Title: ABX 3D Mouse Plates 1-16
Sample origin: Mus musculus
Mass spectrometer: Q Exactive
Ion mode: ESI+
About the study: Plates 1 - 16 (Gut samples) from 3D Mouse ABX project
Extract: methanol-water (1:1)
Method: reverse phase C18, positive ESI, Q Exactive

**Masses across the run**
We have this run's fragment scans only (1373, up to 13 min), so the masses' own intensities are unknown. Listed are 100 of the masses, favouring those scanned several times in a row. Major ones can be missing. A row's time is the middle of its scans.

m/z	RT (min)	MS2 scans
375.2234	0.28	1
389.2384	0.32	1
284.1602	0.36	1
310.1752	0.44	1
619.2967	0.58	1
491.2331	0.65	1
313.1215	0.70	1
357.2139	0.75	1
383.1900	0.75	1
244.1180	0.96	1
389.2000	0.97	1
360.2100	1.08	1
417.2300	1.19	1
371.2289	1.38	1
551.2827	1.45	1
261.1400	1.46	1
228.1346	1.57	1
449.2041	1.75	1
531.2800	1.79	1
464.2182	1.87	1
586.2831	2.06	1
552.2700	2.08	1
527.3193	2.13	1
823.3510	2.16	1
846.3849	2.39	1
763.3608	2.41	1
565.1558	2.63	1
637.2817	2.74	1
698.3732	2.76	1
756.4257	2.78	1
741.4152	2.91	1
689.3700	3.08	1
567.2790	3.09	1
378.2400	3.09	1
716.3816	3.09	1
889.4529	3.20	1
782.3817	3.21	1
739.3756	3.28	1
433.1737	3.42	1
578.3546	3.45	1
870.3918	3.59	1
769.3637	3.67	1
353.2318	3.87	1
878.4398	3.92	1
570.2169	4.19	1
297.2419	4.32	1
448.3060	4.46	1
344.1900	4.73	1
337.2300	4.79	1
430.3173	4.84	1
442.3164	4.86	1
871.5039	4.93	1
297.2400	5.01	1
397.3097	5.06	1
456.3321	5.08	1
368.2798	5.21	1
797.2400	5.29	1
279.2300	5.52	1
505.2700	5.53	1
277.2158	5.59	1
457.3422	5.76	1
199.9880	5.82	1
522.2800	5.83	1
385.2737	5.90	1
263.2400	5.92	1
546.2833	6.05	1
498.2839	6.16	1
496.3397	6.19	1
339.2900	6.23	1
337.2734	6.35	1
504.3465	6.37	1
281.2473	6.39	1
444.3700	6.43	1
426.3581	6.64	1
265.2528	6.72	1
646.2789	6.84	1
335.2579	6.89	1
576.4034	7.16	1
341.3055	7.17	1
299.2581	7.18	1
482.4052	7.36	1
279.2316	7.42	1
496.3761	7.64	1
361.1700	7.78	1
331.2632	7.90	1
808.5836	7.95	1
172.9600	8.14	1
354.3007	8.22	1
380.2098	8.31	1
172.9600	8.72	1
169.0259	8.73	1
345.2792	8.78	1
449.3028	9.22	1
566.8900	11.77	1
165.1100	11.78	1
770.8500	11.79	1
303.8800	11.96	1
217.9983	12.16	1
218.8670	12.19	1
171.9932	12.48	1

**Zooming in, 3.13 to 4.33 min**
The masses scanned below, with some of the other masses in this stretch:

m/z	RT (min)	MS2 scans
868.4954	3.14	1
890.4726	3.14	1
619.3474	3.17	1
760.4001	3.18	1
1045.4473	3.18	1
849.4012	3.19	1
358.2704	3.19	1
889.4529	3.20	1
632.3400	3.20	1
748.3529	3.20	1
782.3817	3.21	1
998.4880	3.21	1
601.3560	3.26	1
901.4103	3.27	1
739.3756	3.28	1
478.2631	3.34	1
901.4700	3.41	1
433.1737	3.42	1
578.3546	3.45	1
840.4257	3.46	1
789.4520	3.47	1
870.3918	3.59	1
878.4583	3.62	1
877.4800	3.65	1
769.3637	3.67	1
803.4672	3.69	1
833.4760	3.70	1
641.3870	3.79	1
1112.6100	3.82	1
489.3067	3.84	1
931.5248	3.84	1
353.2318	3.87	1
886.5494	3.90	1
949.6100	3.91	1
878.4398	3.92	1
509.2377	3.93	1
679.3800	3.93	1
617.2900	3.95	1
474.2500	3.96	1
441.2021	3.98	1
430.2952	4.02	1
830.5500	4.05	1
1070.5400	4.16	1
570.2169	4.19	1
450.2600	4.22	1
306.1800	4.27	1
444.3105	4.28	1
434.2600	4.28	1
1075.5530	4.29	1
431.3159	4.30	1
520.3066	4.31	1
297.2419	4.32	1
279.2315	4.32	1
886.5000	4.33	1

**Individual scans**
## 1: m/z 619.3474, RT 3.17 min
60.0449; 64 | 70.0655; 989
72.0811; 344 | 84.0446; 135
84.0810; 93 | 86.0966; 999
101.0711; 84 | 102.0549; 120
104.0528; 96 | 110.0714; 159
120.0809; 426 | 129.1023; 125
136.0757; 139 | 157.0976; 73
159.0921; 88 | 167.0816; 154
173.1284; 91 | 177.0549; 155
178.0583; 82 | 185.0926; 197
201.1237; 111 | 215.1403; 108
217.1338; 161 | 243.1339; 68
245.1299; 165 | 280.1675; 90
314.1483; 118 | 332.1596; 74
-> Likely formula C30H46N6O8 ([M+H]+, ion C30H47N6O8+).
Peak formulas, by exact mass: 243.1339 C11H19N2O4+; 217.1338 C13H17N2O+; 201.1237 C9H17N2O3+; 185.0926 C8H13N2O3+; 177.0549 C10H9O3+; 173.1284 C8H17N2O2+; 167.0816 C8H11N2O2+; 159.0921 C10H11N2+; 157.0976 C7H13N2O2+; 136.0757 C8H10NO+; 129.1023 C6H13N2O+; 120.0809 C8H10N+; 110.0714 C5H8N3+; 102.0549 C4H8NO2+; 101.0711 C4H9N2O+; 86.0966 C5H12N+; 84.0810 C5H10N+; 84.0446 C4H6NO+; 72.0811 C4H10N+; 70.0655 C4H8N+; 60.0449 C2H6NO+
Structure candidates for C30H46N6O8 [M+H]+, most likely first: CC(C)CC(NC(=O)C(CO)NC(=O)C1CCCN1C(=O)C(N)Cc1ccccc1)C(=O)NC(C(=O)NCC(=O)O)C(C)C (in silico), p=0.10; CCC(C)C(NC(=O)C(CO)NC(=O)C1CCCN1C(=O)C(N)Cc1ccccc1)C(=O)NC(C(=O)NCC(=O)O)C(C)C (in silico), p=0.03; other, p=0.87

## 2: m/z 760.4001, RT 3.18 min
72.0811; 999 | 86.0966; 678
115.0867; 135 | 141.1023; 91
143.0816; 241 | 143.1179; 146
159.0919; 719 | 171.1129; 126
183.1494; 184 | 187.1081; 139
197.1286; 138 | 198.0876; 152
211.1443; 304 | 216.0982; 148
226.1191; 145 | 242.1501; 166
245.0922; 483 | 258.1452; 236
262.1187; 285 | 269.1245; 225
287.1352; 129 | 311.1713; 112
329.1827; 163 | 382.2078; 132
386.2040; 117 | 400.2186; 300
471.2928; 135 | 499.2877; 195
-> Likely formula C35H53N9O10 ([M+H]+, ion C35H54N9O10+). Likely class: Polypeptides.
Peak formulas, by exact mass: 499.2877 C22H39N6O7+; 262.1187 C13H16N3O3+; 258.1452 C11H20N3O4+; 245.0922 C13H13N2O3+; 242.1501 C11H20N3O3+; 226.1191 C10H16N3O3+; 216.0982 C8H14N3O4+; 211.1443 C11H19N2O2+; 198.0876 C8H12N3O3+; 197.1286 C10H17N2O2+; 187.1081 C8H15N2O3+; 183.1494 C10H19N2O+; 171.1129 C8H15N2O2+; 159.0919 C10H11N2+; 143.1179 C7H15N2O+; 143.0816 C6H11N2O2+; 141.1023 C7H13N2O+; 115.0867 C5H11N2O+; 86.0966 C5H12N+; 72.0811 C4H10N+

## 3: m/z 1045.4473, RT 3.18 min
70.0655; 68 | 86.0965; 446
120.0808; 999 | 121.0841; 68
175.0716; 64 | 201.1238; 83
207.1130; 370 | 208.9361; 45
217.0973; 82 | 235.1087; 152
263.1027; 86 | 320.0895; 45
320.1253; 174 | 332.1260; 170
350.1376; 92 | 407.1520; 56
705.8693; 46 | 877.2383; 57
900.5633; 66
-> Best ion formula, uncertain: C46H65N10O18+.
Peak formulas, by exact mass: 332.1260 C17H14N7O+; 320.0895 C15H10N7O2+; 263.1027 C13H15N2O4+; 235.1087 C12H15N2O3+; 217.0973 C12H13N2O2+; 207.1130 C11H15N2O2+; 201.1238 C9H17N2O3+; 175.0716 C6H11N2O4+; 120.0808 C8H10N+; 86.0965 C5H12N+; 70.0655 C4H8N+

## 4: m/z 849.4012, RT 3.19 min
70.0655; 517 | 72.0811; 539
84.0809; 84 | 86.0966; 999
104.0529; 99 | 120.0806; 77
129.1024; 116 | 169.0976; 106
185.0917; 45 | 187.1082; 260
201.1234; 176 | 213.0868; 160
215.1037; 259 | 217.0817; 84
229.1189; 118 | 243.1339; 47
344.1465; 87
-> Low-mass fragments fit 169.0976 C8H13N2O2+, 129.1024 C6H13N2O+, 120.0806 C8H10N+, 86.0966 C5H12N+, 84.0809 C5H10N+, 72.0811 C4H10N+, 70.0655 C4H8N+. Commonly read as 86.0966 (leucine or isoleucine immonium), 70.0655 (proline immonium), though other structures fit.

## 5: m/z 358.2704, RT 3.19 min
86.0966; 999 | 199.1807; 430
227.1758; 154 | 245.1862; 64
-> Likely formula C18H35N3O4 ([M+H]+, ion C18H36N3O4+).
Peak formulas, by exact mass: 245.1862 C12H25N2O3+; 227.1758 C12H23N2O2+; 199.1807 C11H23N2O+; 86.0966 C5H12N+
Structure candidates for C18H35N3O4 [M+H]+, most likely first: Leu-leu-leu, CC(C)CC(N)C(=O)NC(CC(C)C)C(=O)NC(CC(C)C)C(=O)O, p=0.15; Ile-Ile-Ile, CCC(C)C(N)C(=O)NC(C(=O)NC(C(=O)O)C(C)CC)C(C)CC, p=0.04; other, p=0.81

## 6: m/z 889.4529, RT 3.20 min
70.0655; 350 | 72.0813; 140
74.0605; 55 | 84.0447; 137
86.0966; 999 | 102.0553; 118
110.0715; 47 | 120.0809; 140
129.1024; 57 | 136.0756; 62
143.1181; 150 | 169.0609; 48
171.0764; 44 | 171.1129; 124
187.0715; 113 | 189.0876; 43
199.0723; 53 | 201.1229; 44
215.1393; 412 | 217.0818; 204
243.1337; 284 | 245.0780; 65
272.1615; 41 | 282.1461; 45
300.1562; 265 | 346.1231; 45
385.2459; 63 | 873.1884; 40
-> Best ion formula, uncertain: C38H65N8O16+.
Peak formulas, by exact mass: 346.1231 C25H16NO+; 243.1337 C11H19N2O4+; 217.0818 C8H13N2O5+; 215.1393 C10H19N2O3+; 201.1229 C9H17N2O3+; 187.0715 C7H11N2O4+; 171.1129 C8H15N2O2+; 171.0764 C7H11N2O3+; 169.0609 C7H9N2O3+; 143.1181 C7H15N2O+; 136.0756 C8H10NO+; 129.1024 C6H13N2O+; 120.0809 C8H10N+; 110.0715 C5H8N3+; 102.0553 C4H8NO2+; 86.0966 C5H12N+; 84.0447 C4H6NO+; 74.0605 C3H8NO+; 72.0813 C4H10N+; 70.0655 C4H8N+

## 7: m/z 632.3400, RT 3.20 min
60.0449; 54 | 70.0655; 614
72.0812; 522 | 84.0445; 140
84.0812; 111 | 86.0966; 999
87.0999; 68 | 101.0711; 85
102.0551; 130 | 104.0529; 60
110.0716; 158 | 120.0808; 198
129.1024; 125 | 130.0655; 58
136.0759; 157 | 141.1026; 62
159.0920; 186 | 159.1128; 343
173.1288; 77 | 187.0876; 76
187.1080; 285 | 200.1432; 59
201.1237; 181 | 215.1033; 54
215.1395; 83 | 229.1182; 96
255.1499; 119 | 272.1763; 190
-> [M+H]+ of C30H45N7O8; a weak lead is CCC(C)C(NC(=O)C(CC(C)C)NC(=O)C(Cc1c[nH]c2ccccc12)NC(=O)C(N)CO)C(=O)NC(CC(N)=O)C(=O)O or something close to it.
Peak formulas, by exact mass: 272.1763 C16H22N3O+; 255.1499 C16H19N2O+; 229.1182 C10H17N2O4+; 215.1395 C10H19N2O3+; 201.1237 C9H17N2O3+; 200.1432 C14H18N+; 187.1080 C8H15N2O3+; 187.0876 C11H11N2O+; 173.1288 C8H17N2O2+; 159.1128 C7H15N2O2+; 159.0920 C10H11N2+; 141.1026 C7H13N2O+; 136.0759 C8H10NO+; 130.0655 C9H8N+; 129.1024 C6H13N2O+; 120.0808 C8H10N+; 110.0716 C5H8N3+; 102.0551 C4H8NO2+; 101.0711 C4H9N2O+; 86.0966 C5H12N+; 84.0812 C5H10N+; 84.0445 C4H6NO+; 72.0812 C4H10N+; 70.0655 C4H8N+; 60.0449 C2H6NO+

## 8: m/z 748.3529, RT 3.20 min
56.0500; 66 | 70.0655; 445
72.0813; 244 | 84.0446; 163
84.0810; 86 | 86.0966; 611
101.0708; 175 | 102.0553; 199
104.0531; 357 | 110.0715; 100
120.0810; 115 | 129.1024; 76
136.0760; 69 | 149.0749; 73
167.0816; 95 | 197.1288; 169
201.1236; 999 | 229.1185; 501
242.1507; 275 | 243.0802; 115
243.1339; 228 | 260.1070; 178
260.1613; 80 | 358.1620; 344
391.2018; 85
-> Low-mass fragments fit 167.0816 C8H11N2O2+, 136.0760 C8H10NO+, 129.1024 C6H13N2O+, 120.0810 C8H10N+, 110.0715 C5H8N3+, 102.0553 C4H8NO2+, 101.0708 C4H9N2O+, 86.0966 C5H12N+, 84.0810 C5H10N+, 84.0446 C4H6NO+, 72.0813 C4H10N+, 70.0655 C4H8N+, 56.0500 C3H6N+. Commonly read as 86.0966 (leucine or isoleucine immonium), 84.0446 (glutamate or glutamine fragment), 70.0655 (proline immonium), though other structures fit.

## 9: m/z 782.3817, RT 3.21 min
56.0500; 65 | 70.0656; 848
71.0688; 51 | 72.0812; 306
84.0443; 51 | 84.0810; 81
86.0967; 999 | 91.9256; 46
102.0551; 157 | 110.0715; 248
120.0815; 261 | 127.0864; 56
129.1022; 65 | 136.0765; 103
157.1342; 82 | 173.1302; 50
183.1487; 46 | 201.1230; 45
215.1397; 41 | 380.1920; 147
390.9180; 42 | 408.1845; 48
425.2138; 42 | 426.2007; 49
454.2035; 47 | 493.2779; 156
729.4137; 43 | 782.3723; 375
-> Comes out with scan 2, and the two masses fit one molecule, C35H53N9O10, as [M+H]+ there and [M+Na]+ here. That would make the ion C35H53N9NaO10+.
Peak formulas, by exact mass: 215.1397 C10H19N2O3+; 201.1230 C9H17N2O3+; 183.1487 C10H19N2O+; 157.1342 C8H17N2O+; 136.0765 C8H10NO+; 129.1022 C6H13N2O+; 127.0864 C6H11N2O+; 120.0815 C8H10N+; 110.0715 C5H8N3+; 102.0551 C4H8NO2+; 86.0967 C5H12N+; 84.0810 C5H10N+; 84.0443 C4H6NO+; 72.0812 C4H10N+; 70.0656 C4H8N+; 56.0500 C3H6N+

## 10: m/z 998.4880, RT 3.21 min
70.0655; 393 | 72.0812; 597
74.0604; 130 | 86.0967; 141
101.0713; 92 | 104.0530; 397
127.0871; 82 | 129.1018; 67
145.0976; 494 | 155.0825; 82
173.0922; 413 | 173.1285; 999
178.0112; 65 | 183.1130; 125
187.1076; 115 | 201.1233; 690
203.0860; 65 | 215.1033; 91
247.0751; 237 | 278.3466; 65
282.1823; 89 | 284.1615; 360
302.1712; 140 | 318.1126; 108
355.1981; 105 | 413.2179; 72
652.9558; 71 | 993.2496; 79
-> Likely formula C44H71N9O15S ([M+H]+, ion C44H72N9O15S+). A better scan would help confirm this.
Peak formulas, by exact mass: 201.1233 C9H17N2O3+; 187.1076 C8H15N2O3+; 173.1285 C8H17N2O2+; 173.0922 C7H13N2O3+; 155.0825 C7H11N2O2+; 145.0976 C6H13N2O2+; 129.1018 C6H13N2O+; 127.0871 C6H11N2O+; 104.0530 C4H10NS+; 101.0713 C4H9N2O+; 86.0967 C5H12N+; 74.0604 C3H8NO+; 72.0812 C4H10N+; 70.0655 C4H8N+

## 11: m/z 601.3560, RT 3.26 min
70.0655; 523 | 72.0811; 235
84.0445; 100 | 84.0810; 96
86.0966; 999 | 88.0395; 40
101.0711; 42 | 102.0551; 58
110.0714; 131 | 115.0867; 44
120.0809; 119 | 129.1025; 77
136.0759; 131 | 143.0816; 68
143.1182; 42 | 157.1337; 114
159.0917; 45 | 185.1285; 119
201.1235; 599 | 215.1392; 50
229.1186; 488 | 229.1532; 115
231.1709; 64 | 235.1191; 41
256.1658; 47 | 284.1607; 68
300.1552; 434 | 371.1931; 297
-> Low-mass fragments fit 157.1337 C8H17N2O+, 143.0816 C6H11N2O2+, 136.0759 C8H10NO+, 129.1025 C6H13N2O+, 120.0809 C8H10N+, 110.0714 C5H8N3+, 102.0551 C4H8NO2+, 86.0966 C5H12N+, 84.0810 C5H10N+, 84.0445 C4H6NO+, 72.0811 C4H10N+, 70.0655 C4H8N+. Commonly read as 86.0966 (leucine or isoleucine immonium), 70.0655 (proline immonium), though other structures fit. Candidate ion formulas, none certain: C27H49N6O9+ 0.50.

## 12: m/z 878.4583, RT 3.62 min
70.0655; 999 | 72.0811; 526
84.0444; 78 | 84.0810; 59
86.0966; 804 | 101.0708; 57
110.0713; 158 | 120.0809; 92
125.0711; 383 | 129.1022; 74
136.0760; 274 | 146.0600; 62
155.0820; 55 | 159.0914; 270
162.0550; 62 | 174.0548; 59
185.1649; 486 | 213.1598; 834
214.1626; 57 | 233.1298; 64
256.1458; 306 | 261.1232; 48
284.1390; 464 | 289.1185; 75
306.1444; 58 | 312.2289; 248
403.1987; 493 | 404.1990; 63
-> Low-mass fragments fit 159.0914 C10H11N2+, 155.0820 C7H11N2O2+, 136.0760 C8H10NO+, 129.1022 C6H13N2O+, 125.0711 C6H9N2O+, 120.0809 C8H10N+, 110.0713 C5H8N3+, 101.0708 C4H9N2O+, 86.0966 C5H12N+, 84.0810 C5H10N+, 84.0444 C4H6NO+, 72.0811 C4H10N+, 70.0655 C4H8N+. Commonly read as 159.0914 (tryptophan immonium), 136.0760 (tyrosine immonium), 110.0713 (histidine immonium), though other structures fit.

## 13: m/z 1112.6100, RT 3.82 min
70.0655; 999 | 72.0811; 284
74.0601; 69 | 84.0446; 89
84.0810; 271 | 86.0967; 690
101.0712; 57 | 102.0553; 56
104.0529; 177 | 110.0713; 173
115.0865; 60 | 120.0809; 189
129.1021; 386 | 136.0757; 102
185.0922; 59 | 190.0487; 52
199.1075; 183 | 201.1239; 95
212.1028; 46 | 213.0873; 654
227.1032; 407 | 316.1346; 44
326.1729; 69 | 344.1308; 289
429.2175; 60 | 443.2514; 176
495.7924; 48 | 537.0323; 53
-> Low-mass fragments fit 136.0757 C8H10NO+, 129.1021 C6H13N2O+, 120.0809 C8H10N+, 115.0865 C5H11N2O+, 110.0713 C5H8N3+, 102.0553 C4H8NO2+, 101.0712 C4H9N2O+, 86.0967 C5H12N+, 84.0810 C5H10N+, 84.0446 C4H6NO+, 74.0601 C3H8NO+, 72.0811 C4H10N+, 70.0655 C4H8N+. Commonly read as 120.0809 (phenylalanine immonium), 110.0713 (histidine immonium), 86.0967 (leucine or isoleucine immonium), though other structures fit.

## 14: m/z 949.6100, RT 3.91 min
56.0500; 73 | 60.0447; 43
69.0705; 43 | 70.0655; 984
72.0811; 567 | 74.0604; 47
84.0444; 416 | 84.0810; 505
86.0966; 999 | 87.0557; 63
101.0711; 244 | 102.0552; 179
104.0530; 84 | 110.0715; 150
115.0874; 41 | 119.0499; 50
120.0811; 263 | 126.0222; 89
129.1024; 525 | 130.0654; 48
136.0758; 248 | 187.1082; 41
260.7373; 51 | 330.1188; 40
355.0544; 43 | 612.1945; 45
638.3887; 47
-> Low-mass fragments fit 136.0758 C8H10NO+, 129.1024 C6H13N2O+, 120.0811 C8H10N+, 110.0715 C5H8N3+, 102.0552 C4H8NO2+, 101.0711 C4H9N2O+, 87.0557 C3H7N2O+, 86.0966 C5H12N+, 84.0810 C5H10N+, 84.0444 C4H6NO+, 72.0811 C4H10N+, 70.0655 C4H8N+, 56.0500 C3H6N+. Commonly read as 136.0758 (tyrosine immonium), 120.0811 (phenylalanine immonium), 110.0715 (histidine immonium), though other structures fit.

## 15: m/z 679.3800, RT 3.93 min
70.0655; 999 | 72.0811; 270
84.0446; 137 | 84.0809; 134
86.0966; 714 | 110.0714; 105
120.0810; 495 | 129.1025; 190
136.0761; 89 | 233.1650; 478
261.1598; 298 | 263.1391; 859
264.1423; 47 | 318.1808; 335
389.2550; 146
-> Low-mass fragments fit 136.0761 C8H10NO+, 129.1025 C6H13N2O+, 120.0810 C8H10N+, 110.0714 C5H8N3+, 86.0966 C5H12N+, 84.0809 C5H10N+, 84.0446 C4H6NO+, 72.0811 C4H10N+, 70.0655 C4H8N+. Commonly read as 120.0810 (phenylalanine immonium), 86.0966 (leucine or isoleucine immonium), 70.0655 (proline immonium), though other structures fit.

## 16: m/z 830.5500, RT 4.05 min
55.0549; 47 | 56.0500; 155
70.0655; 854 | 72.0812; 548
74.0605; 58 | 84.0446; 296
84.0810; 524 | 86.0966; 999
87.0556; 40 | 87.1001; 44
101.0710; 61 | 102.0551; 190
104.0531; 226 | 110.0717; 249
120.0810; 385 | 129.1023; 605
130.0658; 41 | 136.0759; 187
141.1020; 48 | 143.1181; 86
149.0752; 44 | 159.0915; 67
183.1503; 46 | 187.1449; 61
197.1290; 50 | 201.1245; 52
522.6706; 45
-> Low-mass fragments fit 159.0915 C10H11N2+, 143.1181 C7H15N2O+, 136.0759 C8H10NO+, 129.1023 C6H13N2O+, 120.0810 C8H10N+, 110.0717 C5H8N3+, 102.0551 C4H8NO2+, 101.0710 C4H9N2O+, 86.0966 C5H12N+, 84.0810 C5H10N+, 84.0446 C4H6NO+, 74.0605 C3H8NO+, 72.0812 C4H10N+, 70.0655 C4H8N+, 56.0500 C3H6N+. Commonly read as 136.0759 (tyrosine immonium), 120.0810 (phenylalanine immonium), 110.0717 (histidine immonium), though other structures fit.

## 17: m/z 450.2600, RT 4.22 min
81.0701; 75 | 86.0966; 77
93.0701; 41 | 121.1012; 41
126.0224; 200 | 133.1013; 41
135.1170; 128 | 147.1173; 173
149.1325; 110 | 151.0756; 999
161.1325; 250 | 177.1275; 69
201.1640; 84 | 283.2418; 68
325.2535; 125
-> Low-mass fragments fit 161.1325 C12H17+, 149.1325 C11H17+, 147.1173 C11H15+, 135.1170 C10H15+, 86.0966 C5H12N+, 81.0701 C6H9+. Candidate ion formulas, none certain: C21H41NO7P+ 0.17.

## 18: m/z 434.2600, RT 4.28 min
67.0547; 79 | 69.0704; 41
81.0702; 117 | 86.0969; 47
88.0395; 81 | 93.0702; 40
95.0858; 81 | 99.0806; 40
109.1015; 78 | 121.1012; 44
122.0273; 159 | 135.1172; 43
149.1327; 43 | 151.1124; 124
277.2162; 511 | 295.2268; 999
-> Low-mass fragments fit 151.1124 C10H15O+, 109.1015 C8H13+, 95.0858 C7H11+, 88.0395 C3H6NO2+, 81.0702 C6H9+, 67.0547 C5H7+.

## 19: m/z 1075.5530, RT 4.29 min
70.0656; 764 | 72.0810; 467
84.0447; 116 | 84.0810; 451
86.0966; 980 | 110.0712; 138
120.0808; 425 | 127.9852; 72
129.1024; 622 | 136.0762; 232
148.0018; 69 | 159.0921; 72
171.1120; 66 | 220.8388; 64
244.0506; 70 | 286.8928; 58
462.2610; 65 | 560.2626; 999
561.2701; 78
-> Low-mass fragments fit 159.0921 C10H11N2+, 136.0762 C8H10NO+, 129.1024 C6H13N2O+, 120.0808 C8H10N+, 110.0712 C5H8N3+, 86.0966 C5H12N+, 84.0810 C5H10N+, 84.0447 C4H6NO+, 72.0810 C4H10N+, 70.0656 C4H8N+. Commonly read as 136.0762 (tyrosine immonium), 120.0808 (phenylalanine immonium), 86.0966 (leucine or isoleucine immonium), though other structures fit.

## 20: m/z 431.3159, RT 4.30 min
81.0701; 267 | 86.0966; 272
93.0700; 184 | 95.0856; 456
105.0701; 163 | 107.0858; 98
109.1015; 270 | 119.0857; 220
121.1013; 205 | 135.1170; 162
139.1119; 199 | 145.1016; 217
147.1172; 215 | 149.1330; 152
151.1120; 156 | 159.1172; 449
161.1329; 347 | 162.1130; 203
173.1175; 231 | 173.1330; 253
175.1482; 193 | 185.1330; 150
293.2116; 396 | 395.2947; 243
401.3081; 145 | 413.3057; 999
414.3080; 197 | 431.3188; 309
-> Neutral losses: H2O to 413.3057, 2 H2O to 395.2947. Low-mass fragments fit 173.1330 C13H17+, 173.1175 C9H17O3+, 162.1130 C7H16NO3+, 161.1329 C12H17+, 159.1172 C12H15+, 151.1120 C10H15O+, 149.1330 C11H17+, 147.1172 C11H15+, 145.1016 C11H13+, 139.1119 C9H15O+, 135.1170 C10H15+, 121.1013 C9H13+, 119.0857 C9H11+, 109.1015 C8H13+, 107.0858 C8H11+, 105.0701 C8H9+, 95.0856 C7H11+, 93.0700 C7H9+, 86.0966 C5H12N+, 81.0701 C6H9+. Commonly read as 86.0966 (leucine or isoleucine immonium), though other structures fit.

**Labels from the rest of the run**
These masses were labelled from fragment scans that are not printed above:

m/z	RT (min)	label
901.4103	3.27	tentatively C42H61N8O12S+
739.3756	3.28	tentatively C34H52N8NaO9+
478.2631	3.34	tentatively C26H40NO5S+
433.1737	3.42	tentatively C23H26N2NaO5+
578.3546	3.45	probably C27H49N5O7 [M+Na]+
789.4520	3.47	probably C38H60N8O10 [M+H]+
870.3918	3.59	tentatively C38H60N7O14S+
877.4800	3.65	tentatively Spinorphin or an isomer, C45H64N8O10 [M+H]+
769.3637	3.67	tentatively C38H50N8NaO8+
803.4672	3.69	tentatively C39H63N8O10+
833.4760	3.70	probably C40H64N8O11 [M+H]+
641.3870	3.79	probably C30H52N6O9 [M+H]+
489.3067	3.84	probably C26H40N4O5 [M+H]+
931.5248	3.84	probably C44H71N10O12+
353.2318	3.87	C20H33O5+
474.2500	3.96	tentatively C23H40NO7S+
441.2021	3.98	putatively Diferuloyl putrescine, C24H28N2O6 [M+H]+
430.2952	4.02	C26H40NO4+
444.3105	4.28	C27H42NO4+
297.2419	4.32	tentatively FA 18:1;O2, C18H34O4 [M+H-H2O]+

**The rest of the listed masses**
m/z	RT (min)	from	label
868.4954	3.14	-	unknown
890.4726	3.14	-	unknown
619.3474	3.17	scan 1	probably C30H46N6O8 [M+H]+
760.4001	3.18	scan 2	probably C35H53N9O10 [M+H]+
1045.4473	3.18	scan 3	tentatively C46H65N10O18+
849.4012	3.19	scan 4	unknown
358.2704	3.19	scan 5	probably C18H35N3O4 [M+H]+
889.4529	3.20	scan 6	tentatively C38H65N8O16+
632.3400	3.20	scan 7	tentatively CCC(C)C(NC(=O)C(CC(C)C)NC(=O)C(Cc1c[nH]c2ccccc12)NC(=O)C(N)CO)C(=O)NC(CC(N)=O)C(=O)O or an isomer, C30H45N7O8 [M+H]+
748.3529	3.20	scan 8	unknown
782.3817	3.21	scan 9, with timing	probably [M+Na]+ of the molecule that gives 760.4001 (C35H53N9O10)
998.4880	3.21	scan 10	probably C44H71N9O15S [M+H]+
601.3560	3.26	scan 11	unknown
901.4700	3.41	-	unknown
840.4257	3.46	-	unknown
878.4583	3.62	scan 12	unknown
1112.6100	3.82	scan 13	unknown
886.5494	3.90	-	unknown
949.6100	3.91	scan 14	unknown
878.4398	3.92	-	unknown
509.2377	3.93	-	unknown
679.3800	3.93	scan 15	unknown
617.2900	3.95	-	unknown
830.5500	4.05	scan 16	unknown
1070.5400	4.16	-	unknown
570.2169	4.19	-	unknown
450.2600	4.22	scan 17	unknown
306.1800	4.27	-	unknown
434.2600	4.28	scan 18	unknown
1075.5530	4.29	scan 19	unknown
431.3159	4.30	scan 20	unknown
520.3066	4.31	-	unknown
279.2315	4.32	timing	probably [M+H-2H2O]+ of the molecule that gives 297.2419 (tentatively FA 18:1;O2)
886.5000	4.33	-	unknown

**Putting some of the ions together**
- At 3.18 min, 2 masses probably come from one molecule, C35H53N9O10: 760.4001 [M+H]+ and 782.3817 [M+Na]+.
- At 4.32 min, 2 masses probably come from one molecule, tentatively FA 18:1;O2 (C18H34O4): 297.2419 [M+H-H2O]+ and 279.2315 [M+H-2H2O]+.